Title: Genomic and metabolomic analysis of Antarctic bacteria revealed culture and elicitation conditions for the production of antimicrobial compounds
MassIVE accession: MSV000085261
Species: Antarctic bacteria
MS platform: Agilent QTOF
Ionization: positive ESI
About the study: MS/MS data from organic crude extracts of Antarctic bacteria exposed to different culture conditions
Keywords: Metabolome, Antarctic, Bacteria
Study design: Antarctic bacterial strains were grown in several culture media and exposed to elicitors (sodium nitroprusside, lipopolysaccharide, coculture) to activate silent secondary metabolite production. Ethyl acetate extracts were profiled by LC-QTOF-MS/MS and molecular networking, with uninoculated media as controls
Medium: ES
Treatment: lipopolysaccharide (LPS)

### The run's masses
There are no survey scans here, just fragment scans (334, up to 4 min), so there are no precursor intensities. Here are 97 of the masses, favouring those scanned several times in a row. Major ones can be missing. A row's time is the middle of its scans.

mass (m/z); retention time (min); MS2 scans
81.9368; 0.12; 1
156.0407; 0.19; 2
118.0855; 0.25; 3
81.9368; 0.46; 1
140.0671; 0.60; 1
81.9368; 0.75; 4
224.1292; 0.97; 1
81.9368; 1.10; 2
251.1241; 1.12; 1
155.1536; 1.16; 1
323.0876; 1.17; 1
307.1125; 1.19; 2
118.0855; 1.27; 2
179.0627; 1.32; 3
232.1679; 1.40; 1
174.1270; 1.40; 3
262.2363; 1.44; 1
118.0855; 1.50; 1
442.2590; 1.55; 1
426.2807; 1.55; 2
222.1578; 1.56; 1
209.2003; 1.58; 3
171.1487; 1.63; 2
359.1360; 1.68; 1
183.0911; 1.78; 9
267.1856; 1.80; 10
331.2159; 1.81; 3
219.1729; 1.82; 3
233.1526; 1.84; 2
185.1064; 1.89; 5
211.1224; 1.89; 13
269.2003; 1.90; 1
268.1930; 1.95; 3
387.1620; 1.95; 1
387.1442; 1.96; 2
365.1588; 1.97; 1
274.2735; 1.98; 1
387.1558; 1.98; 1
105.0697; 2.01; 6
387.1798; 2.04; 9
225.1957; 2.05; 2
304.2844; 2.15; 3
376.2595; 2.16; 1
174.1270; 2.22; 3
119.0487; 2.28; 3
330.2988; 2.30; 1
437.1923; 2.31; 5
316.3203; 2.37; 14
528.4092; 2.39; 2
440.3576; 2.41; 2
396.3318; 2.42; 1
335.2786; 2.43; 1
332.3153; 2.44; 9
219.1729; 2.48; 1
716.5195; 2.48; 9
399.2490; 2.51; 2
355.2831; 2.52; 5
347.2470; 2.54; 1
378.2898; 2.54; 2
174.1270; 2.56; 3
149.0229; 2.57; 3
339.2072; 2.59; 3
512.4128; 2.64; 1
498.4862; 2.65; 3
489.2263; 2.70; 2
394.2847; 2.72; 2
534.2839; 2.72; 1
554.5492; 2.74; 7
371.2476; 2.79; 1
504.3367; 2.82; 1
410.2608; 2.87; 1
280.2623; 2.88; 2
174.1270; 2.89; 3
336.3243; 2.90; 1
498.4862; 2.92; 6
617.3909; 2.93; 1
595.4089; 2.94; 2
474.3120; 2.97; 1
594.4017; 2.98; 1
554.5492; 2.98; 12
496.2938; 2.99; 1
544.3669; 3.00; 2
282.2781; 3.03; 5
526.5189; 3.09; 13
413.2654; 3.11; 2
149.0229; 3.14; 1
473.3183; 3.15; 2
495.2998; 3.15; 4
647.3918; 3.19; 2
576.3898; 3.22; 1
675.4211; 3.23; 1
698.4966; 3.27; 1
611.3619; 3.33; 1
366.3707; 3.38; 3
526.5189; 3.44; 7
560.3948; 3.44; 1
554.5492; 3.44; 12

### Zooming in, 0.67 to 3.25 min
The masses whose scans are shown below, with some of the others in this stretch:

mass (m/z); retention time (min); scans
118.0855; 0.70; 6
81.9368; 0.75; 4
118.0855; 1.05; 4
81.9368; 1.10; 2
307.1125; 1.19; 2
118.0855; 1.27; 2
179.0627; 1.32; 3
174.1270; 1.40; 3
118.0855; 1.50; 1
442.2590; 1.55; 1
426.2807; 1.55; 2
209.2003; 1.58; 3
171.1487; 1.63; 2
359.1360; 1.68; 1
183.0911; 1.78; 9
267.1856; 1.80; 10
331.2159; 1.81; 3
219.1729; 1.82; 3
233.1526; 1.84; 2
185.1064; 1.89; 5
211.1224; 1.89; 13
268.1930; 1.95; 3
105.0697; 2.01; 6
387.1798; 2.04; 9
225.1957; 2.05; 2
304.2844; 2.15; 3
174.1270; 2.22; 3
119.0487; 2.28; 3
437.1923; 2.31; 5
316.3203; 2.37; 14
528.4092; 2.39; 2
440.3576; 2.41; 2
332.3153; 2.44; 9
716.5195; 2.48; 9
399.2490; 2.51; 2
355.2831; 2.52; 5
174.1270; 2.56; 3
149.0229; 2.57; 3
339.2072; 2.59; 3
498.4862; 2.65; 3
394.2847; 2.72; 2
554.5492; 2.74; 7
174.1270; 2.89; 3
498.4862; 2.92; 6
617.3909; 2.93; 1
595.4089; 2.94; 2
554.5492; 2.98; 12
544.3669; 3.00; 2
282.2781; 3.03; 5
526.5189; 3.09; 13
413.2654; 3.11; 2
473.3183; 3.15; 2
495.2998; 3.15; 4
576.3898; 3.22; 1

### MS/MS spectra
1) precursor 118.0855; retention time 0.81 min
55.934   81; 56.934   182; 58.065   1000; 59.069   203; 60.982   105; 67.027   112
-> Ion formula C5H12NO2+; adduct and structure open. (p = 1.00). Likely class: Carboxylic acids and derivatives.
Assigned peaks:
- 58.065 C3H8N+ (C2H4O2 lost)

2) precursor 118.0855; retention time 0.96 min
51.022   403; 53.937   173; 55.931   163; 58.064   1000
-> Ion formula C5H12NO2+; adduct and structure open. (p = 0.91).
Assigned peaks:
- 58.064 C3H8N+ (C2H4O2 lost)
- 51.022 C4H3+

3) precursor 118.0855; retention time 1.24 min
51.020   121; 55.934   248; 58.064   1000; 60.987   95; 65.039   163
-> Ion formula C5H12NO2+; adduct and structure open. (p = 0.97).
Assigned peaks:
- 65.039 C5H5+ (2 H2O + NH3 lost)
- 58.064 C3H8N+ (C2H4O2 lost)

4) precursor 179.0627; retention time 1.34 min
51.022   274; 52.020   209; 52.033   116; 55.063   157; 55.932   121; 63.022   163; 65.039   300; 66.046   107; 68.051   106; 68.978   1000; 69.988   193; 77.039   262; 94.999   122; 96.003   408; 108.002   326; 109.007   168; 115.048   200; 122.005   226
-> C9H11N2S+; most likely C9H10N2S as [M+H]+. No structure assigned. (p = 0.94).
Assigned peaks:
- 122.005 C6H4NS+ (C3H7N lost)
- 77.039 C6H5+ (C3H6N2S lost)
- 68.978 C3HS+ (C6H10N2 lost)
- 68.051 C4H6N+ (C5H5NS lost)
- 65.039 C5H5+ (C4H6N2S lost)
- 63.022 C5H3+ (C4H8N2S lost)
- 52.020 C3H2N+ (C6H9NS lost)
- 51.022 C4H3+ (C5H8N2S lost)

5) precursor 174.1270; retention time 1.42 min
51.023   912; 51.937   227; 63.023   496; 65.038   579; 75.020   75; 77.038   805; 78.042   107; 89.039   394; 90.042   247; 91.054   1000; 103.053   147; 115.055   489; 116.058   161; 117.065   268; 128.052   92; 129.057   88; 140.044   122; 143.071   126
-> Ion formula C12H16N+; adduct and structure open. (p = 1.00).
Assigned peaks:
- 115.055 C9H7+ (C3H9N lost)
- 103.053 C8H7+ (C4H9N lost)
- 91.054 C7H7+ (C5H9N lost)
- 89.039 C7H5+ (C5H11N lost)
- 77.038 C6H5+ (C6H11N lost)
- 65.038 C5H5+ (C7H11N lost)
- 63.023 C5H3+ (C7H13N lost)
- 51.023 C4H3+ (C8H13N lost)

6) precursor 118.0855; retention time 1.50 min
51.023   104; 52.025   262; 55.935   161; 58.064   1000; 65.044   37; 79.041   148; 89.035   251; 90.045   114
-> Ion formula C5H12NO2+; adduct and structure open. (p = 1.00).
Assigned peaks:
- 58.064 C3H8N+ (C2H4O2 lost)
- 51.023 C4H3+

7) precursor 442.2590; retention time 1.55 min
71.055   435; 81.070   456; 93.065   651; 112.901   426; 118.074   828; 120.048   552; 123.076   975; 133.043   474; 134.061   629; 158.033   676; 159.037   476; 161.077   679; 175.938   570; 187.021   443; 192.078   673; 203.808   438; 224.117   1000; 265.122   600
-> Fragments with one fitting formula: 81.070 C6H9+. No confident formula. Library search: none.

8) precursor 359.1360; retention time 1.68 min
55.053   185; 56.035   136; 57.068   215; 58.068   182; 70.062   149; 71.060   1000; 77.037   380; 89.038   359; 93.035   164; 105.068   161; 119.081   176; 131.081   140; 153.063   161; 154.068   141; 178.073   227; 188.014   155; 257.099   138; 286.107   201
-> Fragments with one fitting formula: 71.060 C3H7N2+, 57.068 C4H9+, 55.053 C4H7+. No confident formula. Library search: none.

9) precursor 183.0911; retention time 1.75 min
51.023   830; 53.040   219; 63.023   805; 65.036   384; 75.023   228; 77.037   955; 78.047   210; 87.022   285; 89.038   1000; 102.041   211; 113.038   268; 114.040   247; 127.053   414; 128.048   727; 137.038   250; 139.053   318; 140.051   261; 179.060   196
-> C12H11N2+; most likely C12H10N2 as [M+H]+. No structure assigned. (p = 0.98).
Assigned peaks:
- 139.053 C11H7+ (CH4N2 lost)
- 128.048 C9H6N+ (C3H5N lost)
- 127.053 C10H7+ (C2H4N2 lost)
- 113.038 C9H5+ (C3H6N2 lost)
- 89.038 C7H5+ (C5H6N2 lost)
- 77.037 C6H5+ (C6H6N2 lost)
- 63.023 C5H3+ (C7H8N2 lost)
- 53.040 C4H5+ (C8H6N2 lost)
- 51.023 C4H3+ (C8H8N2 lost)
Possible structures for C12H10N2 [M+H]+ (probability):
- 5,10-dihydrophenazine, c1ccc2c(c1)Nc1ccccc1N2 7%
- 9H-carbazol-3-amine, Nc1ccc2[nH]c3ccccc3c2c1 5%
- something else 88%

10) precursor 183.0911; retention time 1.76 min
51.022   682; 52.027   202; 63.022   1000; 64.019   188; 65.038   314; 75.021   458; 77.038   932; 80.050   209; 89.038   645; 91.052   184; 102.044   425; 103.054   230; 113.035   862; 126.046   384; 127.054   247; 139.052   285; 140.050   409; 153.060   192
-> C12H11N2+; most likely C12H10N2 as [M+H]+. No structure assigned. (p = 0.97).
Assigned peaks:
- 140.050 C10H6N+ (C2H5N lost)
- 127.054 C10H7+ (C2H4N2 lost)
- 103.054 C8H7+ (C4H4N2 lost)
- 91.052 C7H7+ (C5H4N2 lost)
- 89.038 C7H5+ (C5H6N2 lost)
- 80.050 C5H6N+ (C7H5N lost)
- 77.038 C6H5+ (C6H6N2 lost)
- 65.038 C5H5+ (C7H6N2 lost)
- 64.019 C4H2N+ (C8H9N lost)
- 63.022 C5H3+ (C7H8N2 lost)
- 51.022 C4H3+ (C8H8N2 lost)
Possible structures for C12H10N2 [M+H]+ (probability):
- 5,10-dihydrophenazine, c1ccc2c(c1)Nc1ccccc1N2 7%
- 9H-carbazol-3-amine, Nc1ccc2[nH]c3ccccc3c2c1 5%
- something else 88%

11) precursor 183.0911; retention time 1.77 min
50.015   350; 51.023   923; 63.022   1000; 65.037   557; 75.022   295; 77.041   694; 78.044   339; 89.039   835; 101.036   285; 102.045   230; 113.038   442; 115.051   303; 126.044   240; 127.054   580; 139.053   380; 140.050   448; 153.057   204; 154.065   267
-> C12H11N2+; most likely C12H10N2 as [M+H]+. No structure assigned. (p = 0.97).
Assigned peaks:
- 154.065 C11H8N+ (CH3N lost)
- 140.050 C10H6N+ (C2H5N lost)
- 139.053 C11H7+ (CH4N2 lost)
- 127.054 C10H7+ (C2H4N2 lost)
- 113.038 C9H5+ (C3H6N2 lost)
- 89.039 C7H5+ (C5H6N2 lost)
- 65.037 C5H5+ (C7H6N2 lost)
- 63.022 C5H3+ (C7H8N2 lost)
- 51.023 C4H3+ (C8H8N2 lost)
Possible structures for C12H10N2 [M+H]+ (probability):
- 5,10-dihydrophenazine, c1ccc2c(c1)Nc1ccccc1N2 7%
- 9H-carbazol-3-amine, Nc1ccc2[nH]c3ccccc3c2c1 5%
- something else 88%

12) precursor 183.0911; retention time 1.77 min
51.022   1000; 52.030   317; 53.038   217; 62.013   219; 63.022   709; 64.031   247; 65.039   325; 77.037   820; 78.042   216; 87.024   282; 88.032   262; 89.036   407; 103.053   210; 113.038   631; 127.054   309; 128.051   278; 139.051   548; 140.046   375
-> C12H11N2+; most likely C12H10N2 as [M+H]+. No structure assigned. (p = 0.97).
Assigned peaks:
- 127.054 C10H7+ (C2H4N2 lost)
- 113.038 C9H5+ (C3H6N2 lost)
- 103.053 C8H7+ (C4H4N2 lost)
- 77.037 C6H5+ (C6H6N2 lost)
- 65.039 C5H5+ (C7H6N2 lost)
- 63.022 C5H3+ (C7H8N2 lost)
- 53.038 C4H5+ (C8H6N2 lost)
- 51.022 C4H3+ (C8H8N2 lost)
Possible structures for C12H10N2 [M+H]+ (probability):
- 5,10-dihydrophenazine, c1ccc2c(c1)Nc1ccccc1N2 7%
- 9H-carbazol-3-amine, Nc1ccc2[nH]c3ccccc3c2c1 5%
- something else 88%

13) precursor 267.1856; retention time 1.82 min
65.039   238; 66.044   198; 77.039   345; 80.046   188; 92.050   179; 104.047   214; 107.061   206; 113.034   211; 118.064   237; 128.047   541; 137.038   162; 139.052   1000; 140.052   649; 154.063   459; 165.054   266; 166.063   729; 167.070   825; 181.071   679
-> Ion formula C18H23N2+; adduct and structure open. This scan alone may not settle the call. Some main peaks are unassigned, so the spectrum may be mixed.

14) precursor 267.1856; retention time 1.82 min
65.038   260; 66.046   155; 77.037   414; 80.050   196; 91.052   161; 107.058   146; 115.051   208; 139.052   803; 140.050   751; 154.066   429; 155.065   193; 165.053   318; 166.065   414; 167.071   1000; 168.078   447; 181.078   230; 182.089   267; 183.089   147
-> Reads as calcium adduct ion (CaC14H29NO+). (p = 0.55)

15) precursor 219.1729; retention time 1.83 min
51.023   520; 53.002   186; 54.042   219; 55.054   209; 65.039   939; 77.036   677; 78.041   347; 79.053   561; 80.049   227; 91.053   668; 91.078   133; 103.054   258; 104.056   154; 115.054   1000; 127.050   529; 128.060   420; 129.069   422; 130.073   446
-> C15H23O+; most likely C15H22O as [M+H]+. No structure assigned. This scan alone may not settle the call. (p = 0.87).
Assigned peaks:
- 115.054 C9H7+
- 103.054 C8H7+ (C7H16O lost)
- 91.053 C7H7+ (C8H16O lost)
- 79.053 C6H7+ (C9H16O lost)
- 65.039 C5H5+ (C10H18O lost)
- 55.054 C4H7+ (C11H16O lost)
- 53.002 C3HO+ (C12H22 lost)
- 51.023 C4H3+ (C11H20O lost)

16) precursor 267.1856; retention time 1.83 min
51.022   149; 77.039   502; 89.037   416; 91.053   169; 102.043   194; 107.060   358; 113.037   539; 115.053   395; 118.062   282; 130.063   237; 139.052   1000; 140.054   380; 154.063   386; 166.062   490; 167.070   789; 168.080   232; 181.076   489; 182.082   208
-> Ion formula C18H23N2+; adduct and structure open. This scan alone may not settle the call. (p = 0.97).
Assigned peaks:
- 181.076 C12H9N2+ (C6H14 lost)
- 168.080 C12H10N+ (C6H13N lost)
- 154.063 C11H8N+ (C7H15N lost)
- 139.052 C11H7+ (C7H16N2 lost)
- 130.063 C9H8N+ (C9H15N lost)
- 115.053 C9H7+ (C9H16N2 lost)
- 113.037 C9H5+ (C9H18N2 lost)
- 107.060 C6H7N2+ (C12H16 lost)
- 91.053 C7H7+ (C11H16N2 lost)
- 89.037 C7H5+ (C11H18N2 lost)
- 77.039 C6H5+ (C12H18N2 lost)
- 51.022 C4H3+

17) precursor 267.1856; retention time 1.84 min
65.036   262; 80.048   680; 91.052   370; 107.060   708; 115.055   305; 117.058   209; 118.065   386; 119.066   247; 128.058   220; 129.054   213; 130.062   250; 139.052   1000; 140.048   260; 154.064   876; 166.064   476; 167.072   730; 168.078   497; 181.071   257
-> Ion formula C18H23N2+; adduct and structure open. This scan alone may not settle the call. (p = 0.95).
Assigned peaks:
- 166.064 C12H8N+ (C6H15N lost)
- 154.064 C11H8N+ (C7H15N lost)
- 140.048 C10H6N+ (C8H17N lost)
- 139.052 C11H7+ (C7H16N2 lost)
- 118.065 C8H8N+ (C10H15N lost)
- 115.055 C9H7+ (C9H16N2 lost)
- 107.060 C6H7N2+ (C12H16 lost)
- 91.052 C7H7+ (C11H16N2 lost)
- 80.048 C5H6N+ (C13H17N lost)

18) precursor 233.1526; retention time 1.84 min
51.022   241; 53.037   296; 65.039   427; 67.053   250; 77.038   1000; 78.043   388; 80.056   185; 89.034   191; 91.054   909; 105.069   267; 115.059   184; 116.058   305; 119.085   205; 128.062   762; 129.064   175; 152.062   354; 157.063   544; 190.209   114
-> Ion formula probably C15H21O2+. (p = 0.79).
Assigned peaks:
- 119.085 C9H11+ (C6H10O2 lost)
- 105.069 C8H9+ (C7H12O2 lost)
- 91.054 C7H7+ (C8H14O2 lost)
- 77.038 C6H5+ (C9H16O2 lost)
- 67.053 C5H7+ (C10H14O2 lost)
- 65.039 C5H5+ (C10H16O2 lost)
- 53.037 C4H5+ (C11H16O2 lost)
- 51.022 C4H3+ (C11H18O2 lost)
Possible structures for C15H20O2 [M+H]+ (probability):
- dec-2-en-4,6-diynyl 3-methylbutanoate, CCCC#CC#CC=CCOC(=O)CC(C)C 8%
- 8-Decene-4,6-diyn-1-yl 3-methylbutanoate, CC=CC#CC#CCCCOC(=O)CC(C)C 4%
- something else 88%

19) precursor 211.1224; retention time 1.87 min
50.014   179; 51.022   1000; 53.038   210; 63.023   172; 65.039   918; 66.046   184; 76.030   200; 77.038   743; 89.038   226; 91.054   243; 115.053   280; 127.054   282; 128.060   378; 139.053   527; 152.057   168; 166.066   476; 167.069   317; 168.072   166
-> C14H15N2+; most likely C14H14N2 as [M+H]+. No structure assigned. (p = 0.86).
Assigned peaks:
- 166.066 C12H8N+ (C2H7N lost)
- 139.053 C11H7+ (C3H8N2 lost)
- 127.054 C10H7+ (C4H8N2 lost)
- 115.053 C9H7+ (C5H8N2 lost)
- 91.054 C7H7+ (C7H8N2 lost)
- 89.038 C7H5+ (C7H10N2 lost)
- 77.038 C6H5+ (C8H10N2 lost)
- 65.039 C5H5+ (C9H10N2 lost)
- 63.023 C5H3+ (C9H12N2 lost)
- 53.038 C4H5+ (C10H10N2 lost)
- 51.022 C4H3+ (C10H12N2 lost)
Possible structures for C14H14N2 [M+H]+ (probability):
- N,N-diphenylaziridin-1-amine, c1ccc(N(c2ccccc2)N2CC2)cc1 7%
- 2-ethenyl-1,1-diphenylhydrazine, C=CNN(c1ccccc1)c1ccccc1 5%
- something else 88%

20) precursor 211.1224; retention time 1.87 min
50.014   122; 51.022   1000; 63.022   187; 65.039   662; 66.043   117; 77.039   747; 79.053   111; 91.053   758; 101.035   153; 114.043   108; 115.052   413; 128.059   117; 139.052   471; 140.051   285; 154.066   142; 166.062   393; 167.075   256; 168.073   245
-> C14H15N2+; most likely C14H14N2 as [M+H]+. No structure assigned. (p = 0.88).
Assigned peaks:
- 154.066 C11H8N+ (C3H7N lost)
- 115.052 C9H7+ (C5H8N2 lost)
- 91.053 C7H7+ (C7H8N2 lost)
- 79.053 C6H7+ (C8H8N2 lost)
- 77.039 C6H5+ (C8H10N2 lost)
- 65.039 C5H5+ (C9H10N2 lost)
- 63.022 C5H3+ (C9H12N2 lost)
- 51.022 C4H3+ (C10H12N2 lost)
Possible structures for C14H14N2 [M+H]+ (probability):
- N,N-diphenylaziridin-1-amine, c1ccc(N(c2ccccc2)N2CC2)cc1 7%
- 2-ethenyl-1,1-diphenylhydrazine, C=CNN(c1ccccc1)c1ccccc1 5%
- something else 88%

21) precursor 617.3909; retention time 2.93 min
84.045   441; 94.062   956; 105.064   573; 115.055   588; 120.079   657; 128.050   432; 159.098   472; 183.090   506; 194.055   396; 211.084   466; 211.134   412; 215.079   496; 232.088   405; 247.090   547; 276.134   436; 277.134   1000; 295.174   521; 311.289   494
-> Fragments with one fitting formula: 128.050 C9H6N+, 105.064 C3H9N2O2+, 84.045 C4H6NO+. Possible markers: 84.045 (glutamate or glutamine fragment). No confident formula. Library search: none.

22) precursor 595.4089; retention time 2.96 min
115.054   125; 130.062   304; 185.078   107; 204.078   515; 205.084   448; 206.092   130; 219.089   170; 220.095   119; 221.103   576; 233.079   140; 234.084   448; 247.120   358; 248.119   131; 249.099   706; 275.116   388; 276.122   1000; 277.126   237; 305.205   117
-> Fragments with one fitting formula: 115.054 C9H7+. No confident formula. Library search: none.

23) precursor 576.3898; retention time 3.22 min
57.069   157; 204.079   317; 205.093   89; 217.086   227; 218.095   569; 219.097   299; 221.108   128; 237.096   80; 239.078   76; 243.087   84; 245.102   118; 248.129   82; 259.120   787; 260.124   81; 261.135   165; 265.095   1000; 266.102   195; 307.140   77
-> Fragments with one fitting formula: 57.069 C4H9+. No confident formula. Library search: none.

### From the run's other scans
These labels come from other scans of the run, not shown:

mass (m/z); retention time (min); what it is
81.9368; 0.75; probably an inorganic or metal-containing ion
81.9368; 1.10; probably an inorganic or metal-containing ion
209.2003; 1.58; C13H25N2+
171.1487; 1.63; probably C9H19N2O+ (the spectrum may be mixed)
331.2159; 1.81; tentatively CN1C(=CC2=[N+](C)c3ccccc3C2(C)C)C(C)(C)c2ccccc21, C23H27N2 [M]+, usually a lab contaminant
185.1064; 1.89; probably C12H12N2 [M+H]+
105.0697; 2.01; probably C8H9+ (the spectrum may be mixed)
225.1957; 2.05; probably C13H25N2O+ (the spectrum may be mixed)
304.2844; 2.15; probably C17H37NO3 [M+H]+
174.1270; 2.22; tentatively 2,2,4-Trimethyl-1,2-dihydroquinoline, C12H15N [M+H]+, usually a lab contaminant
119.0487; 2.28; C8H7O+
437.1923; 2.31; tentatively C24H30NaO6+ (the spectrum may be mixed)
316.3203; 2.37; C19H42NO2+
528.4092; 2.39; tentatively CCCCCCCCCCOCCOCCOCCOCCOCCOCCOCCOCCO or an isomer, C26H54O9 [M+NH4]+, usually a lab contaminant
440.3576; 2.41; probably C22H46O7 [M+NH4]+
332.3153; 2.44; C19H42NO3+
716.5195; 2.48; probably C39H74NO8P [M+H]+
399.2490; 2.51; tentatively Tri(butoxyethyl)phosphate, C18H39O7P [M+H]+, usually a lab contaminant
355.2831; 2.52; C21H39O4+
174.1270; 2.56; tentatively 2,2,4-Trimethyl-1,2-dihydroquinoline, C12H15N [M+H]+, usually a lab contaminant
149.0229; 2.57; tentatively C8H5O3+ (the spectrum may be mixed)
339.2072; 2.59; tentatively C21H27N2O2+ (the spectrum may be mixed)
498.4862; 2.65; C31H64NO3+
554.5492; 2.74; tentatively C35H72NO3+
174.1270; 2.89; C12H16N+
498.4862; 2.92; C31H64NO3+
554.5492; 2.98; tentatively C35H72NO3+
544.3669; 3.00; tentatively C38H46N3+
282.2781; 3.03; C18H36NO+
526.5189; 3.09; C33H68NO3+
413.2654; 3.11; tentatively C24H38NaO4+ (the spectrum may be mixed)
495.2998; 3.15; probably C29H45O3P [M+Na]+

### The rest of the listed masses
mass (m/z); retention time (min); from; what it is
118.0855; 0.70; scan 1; C5H12NO2+
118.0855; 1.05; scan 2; C5H12NO2+
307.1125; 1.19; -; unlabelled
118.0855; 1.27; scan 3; C5H12NO2+
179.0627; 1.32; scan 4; probably C9H10N2S [M+H]+
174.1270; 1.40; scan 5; C12H16N+
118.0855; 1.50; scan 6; C5H12NO2+
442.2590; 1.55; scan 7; unlabelled
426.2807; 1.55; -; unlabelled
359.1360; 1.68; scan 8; unlabelled
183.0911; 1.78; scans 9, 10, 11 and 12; probably C12H10N2 [M+H]+
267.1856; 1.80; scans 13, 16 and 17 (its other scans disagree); probably C18H23N2+ (the spectrum may be mixed)
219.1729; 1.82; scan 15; probably C15H22O [M+H]+
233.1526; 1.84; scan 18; tentatively C15H21O2+
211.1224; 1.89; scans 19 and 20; probably C14H14N2 [M+H]+
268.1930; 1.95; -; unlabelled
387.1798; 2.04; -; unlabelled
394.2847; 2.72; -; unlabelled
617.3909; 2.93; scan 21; unlabelled
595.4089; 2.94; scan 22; unlabelled
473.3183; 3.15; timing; probably [M+H]+ of the molecule that gives 495.2998 (C29H45O3P)
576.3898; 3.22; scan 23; unlabelled

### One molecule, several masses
- At 3.15 min, 2 masses probably come from one molecule, C29H45O3P: 495.2998 [M+Na]+ and 473.3183 [M+H]+.